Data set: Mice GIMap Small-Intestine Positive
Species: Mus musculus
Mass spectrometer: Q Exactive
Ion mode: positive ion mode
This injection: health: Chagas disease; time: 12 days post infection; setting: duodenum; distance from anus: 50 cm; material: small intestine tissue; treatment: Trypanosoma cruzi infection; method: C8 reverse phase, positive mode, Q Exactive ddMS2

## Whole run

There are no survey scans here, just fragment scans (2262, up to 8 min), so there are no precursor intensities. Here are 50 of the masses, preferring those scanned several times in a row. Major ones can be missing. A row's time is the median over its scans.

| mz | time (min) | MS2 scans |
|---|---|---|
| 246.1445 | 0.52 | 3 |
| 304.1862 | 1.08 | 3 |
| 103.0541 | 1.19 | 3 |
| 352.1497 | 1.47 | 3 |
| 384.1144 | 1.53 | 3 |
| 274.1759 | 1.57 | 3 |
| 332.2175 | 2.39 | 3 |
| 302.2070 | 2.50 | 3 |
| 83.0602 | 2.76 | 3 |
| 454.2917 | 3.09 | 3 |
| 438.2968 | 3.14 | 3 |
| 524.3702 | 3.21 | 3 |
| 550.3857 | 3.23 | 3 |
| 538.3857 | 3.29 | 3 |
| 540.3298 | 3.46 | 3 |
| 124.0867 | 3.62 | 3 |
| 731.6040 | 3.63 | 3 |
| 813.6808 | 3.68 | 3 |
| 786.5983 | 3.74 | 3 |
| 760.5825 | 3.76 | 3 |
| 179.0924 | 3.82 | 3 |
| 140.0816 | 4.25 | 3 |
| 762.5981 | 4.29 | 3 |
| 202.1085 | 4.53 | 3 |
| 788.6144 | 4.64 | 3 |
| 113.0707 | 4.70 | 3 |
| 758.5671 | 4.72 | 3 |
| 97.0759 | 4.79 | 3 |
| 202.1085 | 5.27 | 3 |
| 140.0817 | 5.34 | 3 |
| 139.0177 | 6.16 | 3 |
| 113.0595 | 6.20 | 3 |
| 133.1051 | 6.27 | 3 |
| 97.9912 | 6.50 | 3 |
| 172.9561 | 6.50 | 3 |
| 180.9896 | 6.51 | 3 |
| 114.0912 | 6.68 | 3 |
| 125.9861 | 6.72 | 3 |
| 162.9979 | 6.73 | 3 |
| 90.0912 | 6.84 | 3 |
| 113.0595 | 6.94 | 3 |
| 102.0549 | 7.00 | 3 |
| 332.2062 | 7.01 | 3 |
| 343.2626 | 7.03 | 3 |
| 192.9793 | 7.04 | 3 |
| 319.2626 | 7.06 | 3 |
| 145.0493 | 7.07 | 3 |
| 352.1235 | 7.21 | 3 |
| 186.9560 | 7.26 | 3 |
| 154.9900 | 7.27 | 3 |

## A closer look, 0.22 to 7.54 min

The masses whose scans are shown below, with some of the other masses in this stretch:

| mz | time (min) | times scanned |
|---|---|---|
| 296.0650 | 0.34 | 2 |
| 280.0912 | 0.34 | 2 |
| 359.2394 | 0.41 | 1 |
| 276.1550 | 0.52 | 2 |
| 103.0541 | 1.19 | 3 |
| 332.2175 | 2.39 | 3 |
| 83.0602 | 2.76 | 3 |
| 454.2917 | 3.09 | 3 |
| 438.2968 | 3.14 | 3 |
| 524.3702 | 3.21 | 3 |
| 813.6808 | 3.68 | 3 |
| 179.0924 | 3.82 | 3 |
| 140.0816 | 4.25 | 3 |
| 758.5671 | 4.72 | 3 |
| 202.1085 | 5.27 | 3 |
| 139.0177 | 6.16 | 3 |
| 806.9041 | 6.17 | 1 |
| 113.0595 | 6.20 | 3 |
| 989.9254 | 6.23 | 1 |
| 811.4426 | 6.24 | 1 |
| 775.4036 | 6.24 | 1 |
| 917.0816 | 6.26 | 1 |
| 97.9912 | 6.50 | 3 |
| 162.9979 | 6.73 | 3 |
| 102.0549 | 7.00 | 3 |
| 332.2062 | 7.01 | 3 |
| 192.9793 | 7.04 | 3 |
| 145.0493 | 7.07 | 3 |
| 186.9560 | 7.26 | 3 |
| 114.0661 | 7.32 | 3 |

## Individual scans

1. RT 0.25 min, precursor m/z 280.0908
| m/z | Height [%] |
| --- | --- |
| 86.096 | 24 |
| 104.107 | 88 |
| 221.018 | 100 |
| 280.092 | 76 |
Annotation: Level 2: Glycero-3-phosphocholine | C8H20NO6P | [M+Na]+ | C[N+](C)(C)CCOP(=O)([O-])OCC(O)CO.
Annotated peaks: 280.092: C8H20NNaO6P+ precursor | 221.018: C5H11NaO6P+ (*CCOP(=O)([O-])OCC(O)CO) | 104.107: C5H14NO+ choline | 86.096: C5H12N+

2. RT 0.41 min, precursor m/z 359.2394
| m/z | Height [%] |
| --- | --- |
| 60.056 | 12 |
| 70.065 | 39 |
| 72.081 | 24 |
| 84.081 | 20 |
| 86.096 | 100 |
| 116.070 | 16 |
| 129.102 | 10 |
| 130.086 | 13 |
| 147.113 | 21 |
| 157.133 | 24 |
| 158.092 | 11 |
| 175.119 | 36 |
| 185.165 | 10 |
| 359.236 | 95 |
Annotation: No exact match. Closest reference: leucylisoleucylarginine, CCC(C)C(NC(=O)C(N)CC(C)C)C(=O)NC(CCCN=C(N)N)C(=O)O ([M+H]+ 401.2871), shifted by -42.0470 (-C3H6). (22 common, 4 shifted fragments) Ion C15H31N6O4+, neutral C15H30N6O4. The link is tentative.
Annotated peaks: 359.236: C15H31N6O4+ precursor | 175.119: C6H15N4O2+ | 158.092: C6H12N3O2+ | 157.133: C8H17N2O+ | 147.113: C6H15N2O2+ | 130.086: C6H12NO2+ | 129.102: C6H13N2O+ | 116.070: C5H10NO2+ | 86.096: C5H12N+ | 84.081: C5H10N+ | 72.081: C4H10N+ | 70.065: C4H8N+

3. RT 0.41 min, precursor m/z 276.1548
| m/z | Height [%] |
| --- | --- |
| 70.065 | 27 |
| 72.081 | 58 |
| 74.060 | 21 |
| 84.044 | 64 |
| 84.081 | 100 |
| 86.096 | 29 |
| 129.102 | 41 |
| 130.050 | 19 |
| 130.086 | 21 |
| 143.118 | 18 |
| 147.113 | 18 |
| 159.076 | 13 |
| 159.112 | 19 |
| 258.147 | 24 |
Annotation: C11H22N3O5+; most likely C11H21N3O5 as [M+H]+. No structure assigned. Confidence 0.99.
Annotated peaks: 159.112: C7H15N2O2+ | 159.076: C6H11N2O3+ | 147.113: C6H15N2O2+ | 143.118: C7H15N2O+ | 130.086: C6H12NO2+ | 130.050: C5H8NO3+ | 129.102: C6H13N2O+ | 86.096: C5H12N+ | 84.081: C5H10N+ | 84.044: C4H6NO+ | 74.060: C3H8NO+ | 72.081: C4H10N+ | 70.065: C4H8N+

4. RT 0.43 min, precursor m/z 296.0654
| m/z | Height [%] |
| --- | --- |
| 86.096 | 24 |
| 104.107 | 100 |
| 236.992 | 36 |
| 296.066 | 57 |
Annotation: Comes out with scan 1, and together they fit one molecule, C8H20NO6P, as [M+Na]+ there and [M+K]+ here. C8H20NO6P, seen as [M+K]+; assigned to Glycero-3-phosphocholine, C[N+](C)(C)CCOP(=O)([O-])OCC(O)CO. Confidence 0.95. Class: Glycerophospholipids.
Annotated peaks: 296.066: C8H20KNO6P+ precursor | 236.992: C5H11KO6P+ (*CCOP(=O)([O-])OCC(O)CO) | 104.107: C5H14NO+ choline | 86.096: C5H12N+
Ranked candidates for C8H20NO6P [M+K]+: 95% Glycero-3-phosphocholine, C[N+](C)(C)CCOP(=O)([O-])OCC(O)CO | 5% something else

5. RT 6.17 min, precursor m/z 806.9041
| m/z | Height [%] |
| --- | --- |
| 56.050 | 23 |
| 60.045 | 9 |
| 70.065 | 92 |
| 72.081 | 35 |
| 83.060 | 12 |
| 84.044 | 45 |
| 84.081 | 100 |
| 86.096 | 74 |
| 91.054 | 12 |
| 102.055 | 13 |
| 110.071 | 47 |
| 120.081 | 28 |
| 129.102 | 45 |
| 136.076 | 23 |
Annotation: Small ions: 136.076 C8H10NO+, 129.102 C6H13N2O+, 120.081 C8H10N+, 110.071 C5H8N3+, 102.055 C4H8NO2+, 91.054 C7H7+, 86.096 C5H12N+, 84.081 C5H10N+, 84.044 C4H6NO+, 83.060 C4H7N2+, 72.081 C4H10N+, 70.065 C4H8N+, 60.045 C2H6NO+, 56.050 C3H6N+. Often a marker: 136.076 (tyrosine immonium), 120.081 (phenylalanine immonium), 110.071 (histidine immonium); isomers are possible.

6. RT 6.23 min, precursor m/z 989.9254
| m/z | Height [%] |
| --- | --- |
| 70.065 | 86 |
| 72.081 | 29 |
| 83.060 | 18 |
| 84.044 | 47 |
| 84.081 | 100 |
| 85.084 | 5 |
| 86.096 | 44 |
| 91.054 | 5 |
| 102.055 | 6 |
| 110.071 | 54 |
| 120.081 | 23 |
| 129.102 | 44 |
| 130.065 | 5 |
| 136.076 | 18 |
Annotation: Small ions: 136.076 C8H10NO+, 129.102 C6H13N2O+, 120.081 C8H10N+, 110.071 C5H8N3+, 102.055 C4H8NO2+, 91.054 C7H7+, 86.096 C5H12N+, 84.081 C5H10N+, 84.044 C4H6NO+, 83.060 C4H7N2+, 72.081 C4H10N+, 70.065 C4H8N+. Often a marker: 136.076 (tyrosine immonium), 120.081 (phenylalanine immonium), 110.071 (histidine immonium); isomers are possible.

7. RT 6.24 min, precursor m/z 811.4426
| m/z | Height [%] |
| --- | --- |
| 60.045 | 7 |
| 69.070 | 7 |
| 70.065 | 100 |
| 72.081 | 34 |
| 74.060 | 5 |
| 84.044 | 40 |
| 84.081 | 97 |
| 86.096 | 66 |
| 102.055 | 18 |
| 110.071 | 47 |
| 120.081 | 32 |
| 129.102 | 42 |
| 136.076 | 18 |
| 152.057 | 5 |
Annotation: Small ions: 136.076 C8H10NO+, 129.102 C6H13N2O+, 120.081 C8H10N+, 110.071 C5H8N3+, 102.055 C4H8NO2+, 86.096 C5H12N+, 84.081 C5H10N+, 84.044 C4H6NO+, 72.081 C4H10N+, 70.065 C4H8N+, 69.070 C5H9+, 60.045 C2H6NO+. Often a marker: 136.076 (tyrosine immonium), 120.081 (phenylalanine immonium), 110.071 (histidine immonium); isomers are possible.

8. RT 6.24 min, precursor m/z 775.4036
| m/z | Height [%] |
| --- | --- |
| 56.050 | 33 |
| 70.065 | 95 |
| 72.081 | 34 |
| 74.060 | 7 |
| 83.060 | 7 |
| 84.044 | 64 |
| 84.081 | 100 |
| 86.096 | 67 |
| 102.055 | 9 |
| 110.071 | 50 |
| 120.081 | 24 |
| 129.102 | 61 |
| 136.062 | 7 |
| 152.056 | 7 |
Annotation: Small ions: 129.102 C6H13N2O+, 120.081 C8H10N+, 110.071 C5H8N3+, 102.055 C4H8NO2+, 86.096 C5H12N+, 84.081 C5H10N+, 84.044 C4H6NO+, 83.060 C4H7N2+, 74.060 C3H8NO+, 72.081 C4H10N+, 70.065 C4H8N+, 56.050 C3H6N+. Often a marker: 120.081 (phenylalanine immonium), 110.071 (histidine immonium), 86.096 (leucine or isoleucine immonium); isomers are possible.

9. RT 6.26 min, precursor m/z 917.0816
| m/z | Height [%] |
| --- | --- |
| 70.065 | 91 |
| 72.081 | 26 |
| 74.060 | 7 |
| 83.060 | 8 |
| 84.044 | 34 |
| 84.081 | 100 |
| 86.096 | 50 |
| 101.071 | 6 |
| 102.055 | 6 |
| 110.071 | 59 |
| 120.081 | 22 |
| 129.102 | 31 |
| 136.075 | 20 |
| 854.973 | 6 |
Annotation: Small ions: 136.075 C8H10NO+, 129.102 C6H13N2O+, 120.081 C8H10N+, 110.071 C5H8N3+, 102.055 C4H8NO2+, 101.071 C4H9N2O+, 86.096 C5H12N+, 84.081 C5H10N+, 84.044 C4H6NO+, 83.060 C4H7N2+, 74.060 C3H8NO+, 72.081 C4H10N+, 70.065 C4H8N+. Often a marker: 136.075 (tyrosine immonium), 120.081 (phenylalanine immonium), 110.071 (histidine immonium); isomers are possible.

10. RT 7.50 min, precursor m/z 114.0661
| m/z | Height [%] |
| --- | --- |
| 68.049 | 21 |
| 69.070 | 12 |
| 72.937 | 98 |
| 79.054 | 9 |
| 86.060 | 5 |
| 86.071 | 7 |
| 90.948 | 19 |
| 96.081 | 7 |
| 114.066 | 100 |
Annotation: Ion formula probably C4H8N3O+.

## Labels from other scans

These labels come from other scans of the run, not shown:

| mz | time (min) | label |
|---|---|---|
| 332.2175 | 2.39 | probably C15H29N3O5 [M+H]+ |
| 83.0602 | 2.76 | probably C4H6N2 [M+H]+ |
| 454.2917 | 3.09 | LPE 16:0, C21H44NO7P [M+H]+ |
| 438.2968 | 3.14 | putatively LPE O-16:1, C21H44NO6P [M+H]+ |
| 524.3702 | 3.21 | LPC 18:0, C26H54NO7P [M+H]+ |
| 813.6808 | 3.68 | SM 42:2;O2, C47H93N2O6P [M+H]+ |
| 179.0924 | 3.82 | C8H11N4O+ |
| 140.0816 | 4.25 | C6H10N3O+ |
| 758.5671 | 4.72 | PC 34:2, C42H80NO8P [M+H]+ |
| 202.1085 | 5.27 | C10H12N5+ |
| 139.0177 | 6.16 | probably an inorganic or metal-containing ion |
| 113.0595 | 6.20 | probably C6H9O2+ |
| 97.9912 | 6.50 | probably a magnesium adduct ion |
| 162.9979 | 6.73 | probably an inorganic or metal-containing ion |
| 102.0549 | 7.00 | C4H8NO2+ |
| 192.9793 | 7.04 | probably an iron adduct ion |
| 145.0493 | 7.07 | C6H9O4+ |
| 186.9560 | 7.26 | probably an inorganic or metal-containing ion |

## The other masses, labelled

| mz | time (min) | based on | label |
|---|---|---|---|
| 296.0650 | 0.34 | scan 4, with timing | probably [M+K]+ of the molecule that gives 280.0912 (putatively Glycero-3-phosphocholine) |
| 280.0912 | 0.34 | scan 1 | putatively Glycero-3-phosphocholine, C8H20NO6P [M+Na]+ |
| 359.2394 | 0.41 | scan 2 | probably C15H30N6O4 [M+H]+ |
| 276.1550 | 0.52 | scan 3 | probably C11H21N3O5 [M+H]+ |
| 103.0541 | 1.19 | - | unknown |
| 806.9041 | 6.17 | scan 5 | unknown |
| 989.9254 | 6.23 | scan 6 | unknown |
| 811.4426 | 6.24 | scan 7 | unknown |
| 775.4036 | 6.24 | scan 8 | unknown |
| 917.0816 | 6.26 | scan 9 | unknown |
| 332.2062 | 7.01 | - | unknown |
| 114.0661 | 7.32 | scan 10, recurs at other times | tentatively C4H8N3O+ (perhaps background, or a peak's tail) |

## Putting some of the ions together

- At 0.34 min, 2 masses probably come from one molecule, putatively Glycero-3-phosphocholine (C8H20NO6P): 280.0912 [M+Na]+ and 296.0650 [M+K]+.